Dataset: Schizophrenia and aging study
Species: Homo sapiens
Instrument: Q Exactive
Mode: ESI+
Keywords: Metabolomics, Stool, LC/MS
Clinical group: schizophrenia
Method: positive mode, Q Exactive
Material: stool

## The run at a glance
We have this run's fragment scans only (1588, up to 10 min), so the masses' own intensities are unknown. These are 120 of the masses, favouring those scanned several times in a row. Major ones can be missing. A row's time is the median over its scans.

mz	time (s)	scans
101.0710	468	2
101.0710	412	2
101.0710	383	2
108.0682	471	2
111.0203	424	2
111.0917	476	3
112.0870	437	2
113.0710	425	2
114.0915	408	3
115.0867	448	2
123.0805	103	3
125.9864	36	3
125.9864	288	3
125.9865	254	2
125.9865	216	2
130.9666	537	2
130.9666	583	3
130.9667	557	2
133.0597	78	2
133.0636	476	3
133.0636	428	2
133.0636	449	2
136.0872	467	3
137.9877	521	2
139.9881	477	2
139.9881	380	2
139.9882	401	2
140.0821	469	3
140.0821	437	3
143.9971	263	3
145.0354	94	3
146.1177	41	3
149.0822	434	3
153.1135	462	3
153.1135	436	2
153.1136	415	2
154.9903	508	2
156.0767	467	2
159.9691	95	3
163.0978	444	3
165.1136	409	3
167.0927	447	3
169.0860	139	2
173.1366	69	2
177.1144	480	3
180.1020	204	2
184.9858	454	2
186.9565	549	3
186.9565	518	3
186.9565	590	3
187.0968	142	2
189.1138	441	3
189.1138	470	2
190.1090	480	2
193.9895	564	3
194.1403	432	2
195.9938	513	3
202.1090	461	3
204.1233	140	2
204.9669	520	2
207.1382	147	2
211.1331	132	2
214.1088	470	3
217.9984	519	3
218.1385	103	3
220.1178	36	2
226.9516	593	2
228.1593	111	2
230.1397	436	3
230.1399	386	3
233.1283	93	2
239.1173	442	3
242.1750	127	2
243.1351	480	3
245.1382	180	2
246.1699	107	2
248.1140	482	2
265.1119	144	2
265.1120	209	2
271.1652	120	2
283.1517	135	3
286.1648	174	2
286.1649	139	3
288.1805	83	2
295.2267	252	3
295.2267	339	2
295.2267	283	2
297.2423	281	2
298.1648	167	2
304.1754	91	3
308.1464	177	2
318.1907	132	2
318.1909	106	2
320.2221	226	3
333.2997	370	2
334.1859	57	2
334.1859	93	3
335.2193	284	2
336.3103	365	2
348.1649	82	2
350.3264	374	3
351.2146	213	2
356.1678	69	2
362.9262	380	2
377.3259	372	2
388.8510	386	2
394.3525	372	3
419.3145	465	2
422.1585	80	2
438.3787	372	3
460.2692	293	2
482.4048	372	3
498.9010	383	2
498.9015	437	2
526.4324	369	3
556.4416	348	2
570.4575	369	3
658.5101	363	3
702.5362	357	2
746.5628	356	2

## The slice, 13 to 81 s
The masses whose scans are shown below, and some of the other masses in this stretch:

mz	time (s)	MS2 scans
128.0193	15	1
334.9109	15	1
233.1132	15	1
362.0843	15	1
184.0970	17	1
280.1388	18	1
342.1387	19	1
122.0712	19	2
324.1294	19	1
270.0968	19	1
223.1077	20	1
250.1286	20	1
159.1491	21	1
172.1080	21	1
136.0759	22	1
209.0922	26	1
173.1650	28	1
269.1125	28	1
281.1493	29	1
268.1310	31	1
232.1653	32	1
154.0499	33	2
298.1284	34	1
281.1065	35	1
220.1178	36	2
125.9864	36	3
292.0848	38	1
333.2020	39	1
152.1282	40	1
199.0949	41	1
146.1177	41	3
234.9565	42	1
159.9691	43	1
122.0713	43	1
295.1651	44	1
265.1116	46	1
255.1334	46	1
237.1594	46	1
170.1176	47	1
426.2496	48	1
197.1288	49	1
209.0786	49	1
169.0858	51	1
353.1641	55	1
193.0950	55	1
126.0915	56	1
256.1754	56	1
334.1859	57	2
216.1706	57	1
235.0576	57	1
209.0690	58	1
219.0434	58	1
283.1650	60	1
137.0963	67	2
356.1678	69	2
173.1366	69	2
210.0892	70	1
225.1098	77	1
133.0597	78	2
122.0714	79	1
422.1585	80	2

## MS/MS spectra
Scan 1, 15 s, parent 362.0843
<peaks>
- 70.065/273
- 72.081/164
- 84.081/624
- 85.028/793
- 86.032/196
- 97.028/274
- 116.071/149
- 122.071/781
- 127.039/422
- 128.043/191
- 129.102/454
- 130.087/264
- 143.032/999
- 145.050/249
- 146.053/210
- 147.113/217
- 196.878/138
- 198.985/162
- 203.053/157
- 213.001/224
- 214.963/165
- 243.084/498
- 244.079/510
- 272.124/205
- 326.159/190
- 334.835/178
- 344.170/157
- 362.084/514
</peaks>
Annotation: Small ions: 147.113 C6H15N2O2+, 145.050 C6H9O4+, 130.087 C6H12NO2+, 129.102 C6H13N2O+, 127.039 C6H7O3+, 122.071 C6H8N3+, 116.071 C5H10NO2+, 97.028 C5H5O2+, 85.028 C4H5O2+, 84.081 C5H10N+, 72.081 C4H10N+, 70.065 C4H8N+.

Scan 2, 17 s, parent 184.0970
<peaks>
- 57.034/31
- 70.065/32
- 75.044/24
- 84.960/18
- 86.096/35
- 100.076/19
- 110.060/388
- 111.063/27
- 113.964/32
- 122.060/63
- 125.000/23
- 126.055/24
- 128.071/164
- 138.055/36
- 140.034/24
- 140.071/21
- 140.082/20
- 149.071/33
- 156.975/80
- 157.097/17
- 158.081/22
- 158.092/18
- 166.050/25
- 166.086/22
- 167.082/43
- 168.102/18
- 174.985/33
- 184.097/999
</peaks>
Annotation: C9H14NO3+; most likely C9H13NO3 as [M+H]+. No structure assigned.
Peaks: 184.097 C9H14NO3+ (precursor); 166.086 C9H12NO2+; 158.081 C7H12NO3+; 140.071 C7H10NO2+; 140.034 C6H6NO3+; 138.055 C7H8NO2+; 128.071 C6H10NO2+; 126.055 C6H8NO2+; 122.060 C7H8NO+; 110.060 C6H8NO+; 100.076 C5H10NO+; 86.096 C5H12N+; 75.044 C3H7O2+; 70.065 C4H8N+; 57.034 C3H5O+

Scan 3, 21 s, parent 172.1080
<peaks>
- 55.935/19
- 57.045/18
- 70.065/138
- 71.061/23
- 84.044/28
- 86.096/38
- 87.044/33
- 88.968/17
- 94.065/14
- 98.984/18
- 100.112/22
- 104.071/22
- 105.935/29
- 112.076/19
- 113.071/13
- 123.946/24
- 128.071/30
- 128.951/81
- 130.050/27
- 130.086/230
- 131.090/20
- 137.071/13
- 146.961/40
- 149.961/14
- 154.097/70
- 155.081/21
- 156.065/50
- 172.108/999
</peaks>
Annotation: C7H14N3O2+; most likely C7H13N3O2 as [M+H]+. No structure assigned.
Peaks: 172.108 C7H14N3O2+ (precursor); 155.081 C7H11N2O2+; 154.097 C7H12N3O+; 137.071 C7H9N2O+; 130.086 C6H12NO2+; 128.071 C6H10NO2+; 113.071 C5H9N2O+; 112.076 C6H10NO+; 104.071 C4H10NO2+; 100.112 C6H14N+; 94.065 C6H8N+; 87.044 C4H7O2+; 86.096 C5H12N+; 84.044 C4H6NO+; 71.061 C3H7N2+; 70.065 C4H8N+; 57.045 C2H5N2+
Candidates for C7H13N3O2 [M+H]+, with the chance of each: 2-(1-carbamimidoylpyrrolidin-2-yl)acetic acid, N=C(N)N1CCCC1CC(=O)O, p=0.21; something else, p=0.79

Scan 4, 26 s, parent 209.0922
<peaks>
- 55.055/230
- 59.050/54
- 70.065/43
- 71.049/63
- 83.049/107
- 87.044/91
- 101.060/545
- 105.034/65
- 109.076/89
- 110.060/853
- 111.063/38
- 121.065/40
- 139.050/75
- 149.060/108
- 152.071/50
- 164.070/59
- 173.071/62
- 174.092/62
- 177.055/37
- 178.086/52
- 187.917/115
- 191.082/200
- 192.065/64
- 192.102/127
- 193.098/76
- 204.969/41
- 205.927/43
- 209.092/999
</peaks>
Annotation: Ion formula C10H13N2O3+; adduct and structure open.
Peaks: 209.092 C10H13N2O3+ (precursor); 192.065 C10H10NO3+; 191.082 C10H11N2O2+; 173.071 C10H9N2O+; 164.070 C9H10NO2+; 152.071 C8H10NO2+; 149.060 C9H9O2+; 139.050 C6H7N2O2+; 121.065 C8H9O+; 110.060 C6H8NO+; 109.076 C6H9N2+; 105.034 C7H5O+; 101.060 C5H9O2+; 87.044 C4H7O2+; 83.049 C5H7O+; 71.049 C4H7O+; 70.065 C4H8N+; 59.050 C3H7O+; 55.055 C4H7+

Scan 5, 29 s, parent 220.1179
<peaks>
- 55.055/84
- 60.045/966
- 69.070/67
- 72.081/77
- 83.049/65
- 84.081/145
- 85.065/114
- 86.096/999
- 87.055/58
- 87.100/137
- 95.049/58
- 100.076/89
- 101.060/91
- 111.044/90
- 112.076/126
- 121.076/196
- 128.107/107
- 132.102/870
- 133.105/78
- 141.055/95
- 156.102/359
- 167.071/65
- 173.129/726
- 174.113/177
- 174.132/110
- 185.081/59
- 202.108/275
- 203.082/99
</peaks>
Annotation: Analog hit: Ser-Ile | CCC(C)C(NC(=O)C(N)CO)C(=O)O | [M+H]+ | delta +0.9840 | +O -HN. Likely C9H17NO5, observed as [M+H]+. The scaffold is a hypothesis.
Peaks: 202.108 C9H16NO4+; 174.113 C8H16NO3+; 156.102 C8H14NO2+; 132.102 C6H14NO2+; 128.107 C7H14NO+; 101.060 C5H9O2+; 100.076 C5H10NO+; 86.096 C5H12N+; 85.065 C5H9O+; 84.081 C5H10N+; 72.081 C4H10N+; 69.070 C5H9+; 60.045 C2H6NO+; 55.055 C4H7+

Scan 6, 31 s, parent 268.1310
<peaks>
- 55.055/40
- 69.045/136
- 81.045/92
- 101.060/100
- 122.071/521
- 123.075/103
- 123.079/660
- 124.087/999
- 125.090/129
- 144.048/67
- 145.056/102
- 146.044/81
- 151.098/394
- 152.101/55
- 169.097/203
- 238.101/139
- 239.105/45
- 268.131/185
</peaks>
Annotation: Ion formula probably C12H18N3O4+.
Peaks: 268.131 C12H18N3O4+ (precursor); 169.097 C8H13N2O2+; 124.087 C6H10N3+; 123.079 C6H9N3+•; 122.071 C6H8N3+; 101.060 C5H9O2+; 81.045 C4H5N2+; 69.045 C3H5N2+; 55.055 C4H7+

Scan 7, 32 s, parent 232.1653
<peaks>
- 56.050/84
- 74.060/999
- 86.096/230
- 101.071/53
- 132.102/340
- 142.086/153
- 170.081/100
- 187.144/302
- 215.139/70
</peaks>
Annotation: C10H22N3O3+; most likely C10H21N3O3 as [M+H]+. No structure assigned. Likely class: Carboxylic acids and derivatives.
Peaks: 215.139 C10H19N2O3+; 187.144 C9H19N2O2+; 142.086 C7H12NO2+; 132.102 C6H14NO2+; 101.071 C4H9N2O+; 86.096 C5H12N+; 74.060 C3H8NO+; 56.050 C3H6N+
Candidates for C10H21N3O3 [M+H]+, with the chance of each: CCC(C)C(NC(=O)C(N)C(C)O)C(N)=O (in silico), p=0.09; CC(C)CC(NC(=O)C(N)C(C)O)C(N)=O (in silico), p=0.03; something else, p=0.88

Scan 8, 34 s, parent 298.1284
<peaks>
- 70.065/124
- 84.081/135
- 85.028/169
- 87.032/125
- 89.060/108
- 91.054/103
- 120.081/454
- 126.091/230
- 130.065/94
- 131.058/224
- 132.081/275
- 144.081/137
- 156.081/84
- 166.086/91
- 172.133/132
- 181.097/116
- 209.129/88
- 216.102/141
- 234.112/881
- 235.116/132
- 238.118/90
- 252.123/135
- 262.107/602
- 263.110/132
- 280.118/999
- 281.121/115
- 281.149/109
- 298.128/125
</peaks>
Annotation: C14H20NO6+; most likely C14H19NO6 as [M+H]+. No structure assigned. Likely class: Carboxylic acids and derivatives.
Peaks: 298.128 C14H20NO6+ (precursor); 280.118 C14H18NO5+; 262.107 C14H16NO4+; 252.123 C13H18NO4+; 234.112 C13H16NO3+; 216.102 C13H14NO2+; 166.086 C9H12NO2+; 156.081 C11H10N+; 144.081 C10H10N+; 132.081 C9H10N+; 130.065 C9H8N+; 126.091 C7H12NO+; 120.081 C8H10N+; 91.054 C7H7+; 89.060 C4H9O2+; 85.028 C4H5O2+; 84.081 C5H10N+; 70.065 C4H8N+
Candidates for C14H19NO6 [M+H]+, with the chance of each: O=C(O)C(Cc1ccccc1)NCC1(O)OCC(O)C1O, p=0.24; O=C(O)C(Cc1ccccc1)NCC(=O)C(O)C(O)CO, p=0.19; something else, p=0.57

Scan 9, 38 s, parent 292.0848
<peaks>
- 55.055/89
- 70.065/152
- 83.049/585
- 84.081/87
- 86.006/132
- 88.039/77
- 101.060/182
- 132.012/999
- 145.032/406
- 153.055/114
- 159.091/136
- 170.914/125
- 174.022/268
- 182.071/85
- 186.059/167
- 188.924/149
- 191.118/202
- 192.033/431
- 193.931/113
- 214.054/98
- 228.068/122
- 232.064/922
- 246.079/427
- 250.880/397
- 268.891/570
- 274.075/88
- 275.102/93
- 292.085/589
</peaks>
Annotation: Ion formula probably C11H18NO6S+.
Peaks: 292.085 C11H18NO6S+ (precursor); 274.075 C11H16NO5S+; 246.079 C10H16NO4S+; 232.064 C9H14NO4S+; 214.054 C9H12NO3S+; 192.033 C6H10NO4S+; 186.059 C8H12NO2S+; 174.022 C6H8NO3S+; 153.055 C8H9O3+; 145.032 C6H9O2S+; 132.012 C4H6NO2S+; 101.060 C5H9O2+; 88.039 C3H6NO2+; 86.006 C3H4NS+; 84.081 C5H10N+; 83.049 C5H7O+; 70.065 C4H8N+; 55.055 C4H7+

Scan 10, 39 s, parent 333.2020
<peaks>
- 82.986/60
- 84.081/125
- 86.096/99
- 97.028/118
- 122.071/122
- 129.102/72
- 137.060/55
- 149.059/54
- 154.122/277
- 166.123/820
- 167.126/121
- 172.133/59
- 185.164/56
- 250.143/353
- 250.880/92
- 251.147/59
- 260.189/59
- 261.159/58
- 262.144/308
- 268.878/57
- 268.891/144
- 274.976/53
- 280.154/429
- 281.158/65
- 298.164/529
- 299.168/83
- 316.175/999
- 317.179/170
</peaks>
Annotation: Ion formula C15H29N2O6+; adduct and structure open.
Peaks: 316.175 C15H26NO6+; 298.164 C15H24NO5+; 280.154 C15H22NO4+; 262.144 C15H20NO3+; 261.159 C15H21N2O2+; 250.143 C14H20NO3+; 185.164 C10H21N2O+; 172.133 C9H18NO2+; 166.123 C10H16NO+; 154.122 C9H16NO+; 149.059 C9H9O2+; 137.060 C8H9O2+; 129.102 C6H13N2O+; 97.028 C5H5O2+; 86.096 C5H12N+; 84.081 C5H10N+

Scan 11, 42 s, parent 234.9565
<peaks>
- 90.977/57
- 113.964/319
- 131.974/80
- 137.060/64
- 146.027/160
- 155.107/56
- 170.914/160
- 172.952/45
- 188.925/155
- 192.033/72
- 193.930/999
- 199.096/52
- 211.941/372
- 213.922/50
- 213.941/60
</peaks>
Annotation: Reads as inorganic or metal-containing ion.

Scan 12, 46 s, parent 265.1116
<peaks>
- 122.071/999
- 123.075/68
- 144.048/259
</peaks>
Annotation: Ion formula C12H17N4OS+; adduct and structure open. Likely class: Diazines.
Peaks: 144.048 C6H10NOS+; 122.071 C6H8N3+

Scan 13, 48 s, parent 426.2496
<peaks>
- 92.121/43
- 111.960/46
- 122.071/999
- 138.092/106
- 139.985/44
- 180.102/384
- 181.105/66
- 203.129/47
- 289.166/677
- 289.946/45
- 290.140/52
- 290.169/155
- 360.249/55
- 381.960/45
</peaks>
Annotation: Small ions: 138.092 C8H12NO+, 122.071 C6H8N3+. Candidate ion formulas, none certain: C23H32N5O3+ 0.19.

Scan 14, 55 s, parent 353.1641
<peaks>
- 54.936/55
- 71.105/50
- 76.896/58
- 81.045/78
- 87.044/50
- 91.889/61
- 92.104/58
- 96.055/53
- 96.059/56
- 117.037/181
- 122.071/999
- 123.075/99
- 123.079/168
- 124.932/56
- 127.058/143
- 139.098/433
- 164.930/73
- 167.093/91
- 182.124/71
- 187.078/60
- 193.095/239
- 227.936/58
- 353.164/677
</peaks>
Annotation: Small ions: 167.093 C7H11N4O+, 139.098 C6H11N4+, 122.071 C6H8N3+, 96.055 C4H6N3+, 87.044 C4H7O2+, 81.045 C4H5N2+. Candidate ion formulas, none certain: C16H25N4O3S+ 0.25.

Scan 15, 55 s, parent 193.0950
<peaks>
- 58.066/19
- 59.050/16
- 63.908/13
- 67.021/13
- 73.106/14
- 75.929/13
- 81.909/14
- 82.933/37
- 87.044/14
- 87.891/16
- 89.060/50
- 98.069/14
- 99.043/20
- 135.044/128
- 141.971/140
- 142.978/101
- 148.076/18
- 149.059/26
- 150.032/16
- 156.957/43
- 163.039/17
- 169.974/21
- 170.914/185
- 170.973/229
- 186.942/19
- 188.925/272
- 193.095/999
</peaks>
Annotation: Small ions: 89.060 C4H9O2+, 87.044 C4H7O2+, 59.050 C3H7O+, 58.066 C3H8N+.

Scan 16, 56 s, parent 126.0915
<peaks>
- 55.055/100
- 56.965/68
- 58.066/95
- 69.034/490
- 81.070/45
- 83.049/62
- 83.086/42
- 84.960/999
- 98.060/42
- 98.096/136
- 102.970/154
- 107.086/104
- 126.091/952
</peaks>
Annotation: Ion formula C7H12NO+; adduct and structure open.

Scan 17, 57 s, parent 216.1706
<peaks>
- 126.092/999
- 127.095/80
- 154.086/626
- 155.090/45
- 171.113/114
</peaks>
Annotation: Ion formula C10H22N3O2+; adduct and structure open.
Peaks: 171.113 C8H15N2O2+; 126.092 C7H12NO+

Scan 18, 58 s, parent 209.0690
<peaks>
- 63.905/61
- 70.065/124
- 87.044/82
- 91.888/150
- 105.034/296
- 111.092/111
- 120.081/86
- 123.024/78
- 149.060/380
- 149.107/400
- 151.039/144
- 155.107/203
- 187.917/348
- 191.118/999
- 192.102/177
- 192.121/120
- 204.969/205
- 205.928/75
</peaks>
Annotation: Losses from the precursor: H3PO4 to 111.092. Small ions: 111.092 C6H11N2+, 87.044 C4H7O2+, 70.065 C4H8N+.

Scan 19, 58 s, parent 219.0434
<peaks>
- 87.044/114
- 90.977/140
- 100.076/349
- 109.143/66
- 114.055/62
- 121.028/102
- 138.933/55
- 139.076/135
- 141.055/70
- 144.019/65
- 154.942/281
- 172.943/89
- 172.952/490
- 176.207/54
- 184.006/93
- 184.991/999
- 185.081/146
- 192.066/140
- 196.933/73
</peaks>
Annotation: Small ions: 141.055 C7H9O3+, 139.076 C8H11O2+, 114.055 C5H8NO2+, 100.076 C5H10NO+, 87.044 C4H7O2+.

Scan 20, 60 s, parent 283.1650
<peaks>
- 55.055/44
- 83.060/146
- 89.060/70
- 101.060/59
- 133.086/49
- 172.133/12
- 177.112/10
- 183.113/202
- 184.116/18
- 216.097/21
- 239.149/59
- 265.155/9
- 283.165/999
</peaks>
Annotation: Ion formula probably C14H23N2O4+. This ion alone may not settle the call.
Peaks: 283.165 C14H23N2O4+ (precursor); 265.155 C14H21N2O3+; 183.113 C9H15N2O2+; 172.133 C9H18NO2+; 101.060 C5H9O2+; 83.060 C4H7N2+; 55.055 C4H7+

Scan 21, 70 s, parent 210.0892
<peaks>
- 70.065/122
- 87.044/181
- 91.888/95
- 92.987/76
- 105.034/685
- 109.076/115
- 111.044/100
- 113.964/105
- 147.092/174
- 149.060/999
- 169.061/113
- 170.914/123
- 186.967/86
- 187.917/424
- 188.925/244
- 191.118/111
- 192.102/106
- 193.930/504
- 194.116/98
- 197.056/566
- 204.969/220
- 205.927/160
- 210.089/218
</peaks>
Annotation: Ion formula probably C9H17KNO2+. This ion alone may not settle the call.

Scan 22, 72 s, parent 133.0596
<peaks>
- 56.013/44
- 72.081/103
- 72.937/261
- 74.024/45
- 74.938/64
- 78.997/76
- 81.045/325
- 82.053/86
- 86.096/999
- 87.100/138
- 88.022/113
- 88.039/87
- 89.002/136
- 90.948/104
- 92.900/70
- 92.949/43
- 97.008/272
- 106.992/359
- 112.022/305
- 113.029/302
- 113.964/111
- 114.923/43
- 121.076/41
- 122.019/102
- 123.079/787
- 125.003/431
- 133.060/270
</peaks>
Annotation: Small ions: 88.039 C3H6NO2+, 81.045 C4H5N2+.

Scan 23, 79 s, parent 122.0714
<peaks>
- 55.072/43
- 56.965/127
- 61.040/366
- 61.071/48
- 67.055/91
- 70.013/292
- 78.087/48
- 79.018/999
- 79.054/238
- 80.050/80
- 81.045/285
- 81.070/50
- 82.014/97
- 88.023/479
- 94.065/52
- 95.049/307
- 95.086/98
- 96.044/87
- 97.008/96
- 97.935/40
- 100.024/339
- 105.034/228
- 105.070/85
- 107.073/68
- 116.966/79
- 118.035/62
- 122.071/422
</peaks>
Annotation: Ion formula probably C6H8N3+. This spectrum alone may not be enough to confirm it.

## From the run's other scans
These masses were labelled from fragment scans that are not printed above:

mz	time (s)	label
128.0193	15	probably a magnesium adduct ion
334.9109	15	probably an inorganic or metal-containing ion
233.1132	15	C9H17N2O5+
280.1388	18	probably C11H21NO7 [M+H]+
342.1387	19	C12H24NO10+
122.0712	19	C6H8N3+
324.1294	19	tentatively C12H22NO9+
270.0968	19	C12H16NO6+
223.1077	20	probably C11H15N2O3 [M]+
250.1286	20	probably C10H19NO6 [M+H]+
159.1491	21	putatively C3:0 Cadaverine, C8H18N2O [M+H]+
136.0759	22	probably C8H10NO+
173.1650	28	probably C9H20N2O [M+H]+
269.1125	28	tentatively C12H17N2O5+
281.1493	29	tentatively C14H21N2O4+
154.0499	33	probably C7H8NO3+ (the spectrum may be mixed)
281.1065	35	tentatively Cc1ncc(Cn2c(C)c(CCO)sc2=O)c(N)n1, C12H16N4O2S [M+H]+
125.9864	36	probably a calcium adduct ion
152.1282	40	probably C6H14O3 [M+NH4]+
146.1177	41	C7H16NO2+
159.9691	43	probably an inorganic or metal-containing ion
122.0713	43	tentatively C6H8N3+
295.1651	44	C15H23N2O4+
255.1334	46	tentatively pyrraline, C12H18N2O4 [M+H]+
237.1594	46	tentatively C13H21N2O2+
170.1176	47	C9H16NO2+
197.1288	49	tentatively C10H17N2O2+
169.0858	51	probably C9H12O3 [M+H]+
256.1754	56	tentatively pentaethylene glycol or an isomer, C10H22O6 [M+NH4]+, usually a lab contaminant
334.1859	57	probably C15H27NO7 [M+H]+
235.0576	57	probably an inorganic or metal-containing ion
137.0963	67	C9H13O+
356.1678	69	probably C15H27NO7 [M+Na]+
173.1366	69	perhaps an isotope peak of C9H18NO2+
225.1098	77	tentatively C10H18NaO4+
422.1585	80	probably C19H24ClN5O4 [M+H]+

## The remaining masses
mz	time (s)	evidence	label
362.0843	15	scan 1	no label
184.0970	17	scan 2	probably C9H13NO3 [M+H]+
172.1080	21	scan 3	probably C7H13N3O2 [M+H]+
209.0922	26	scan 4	C10H13N2O3+
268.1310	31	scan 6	tentatively C12H18N3O4+
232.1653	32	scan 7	probably C10H21N3O3 [M+H]+
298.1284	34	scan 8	probably C14H19NO6 [M+H]+
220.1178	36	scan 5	probably C9H17NO5 [M+H]+
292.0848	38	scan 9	tentatively C11H18NO6S+
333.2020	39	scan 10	C15H29N2O6+
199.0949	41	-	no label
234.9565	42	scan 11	probably an inorganic or metal-containing ion
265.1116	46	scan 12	C12H17N4OS+
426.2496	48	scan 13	no label
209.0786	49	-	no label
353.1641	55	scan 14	no label
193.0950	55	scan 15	no label
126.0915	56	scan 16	probably C7H12NO+
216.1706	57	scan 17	C10H22N3O2+
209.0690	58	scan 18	no label
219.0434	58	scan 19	no label
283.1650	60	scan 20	tentatively C14H23N2O4+
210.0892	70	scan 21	tentatively C9H17KNO2+
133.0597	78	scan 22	no label
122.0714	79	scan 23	tentatively C6H8N3+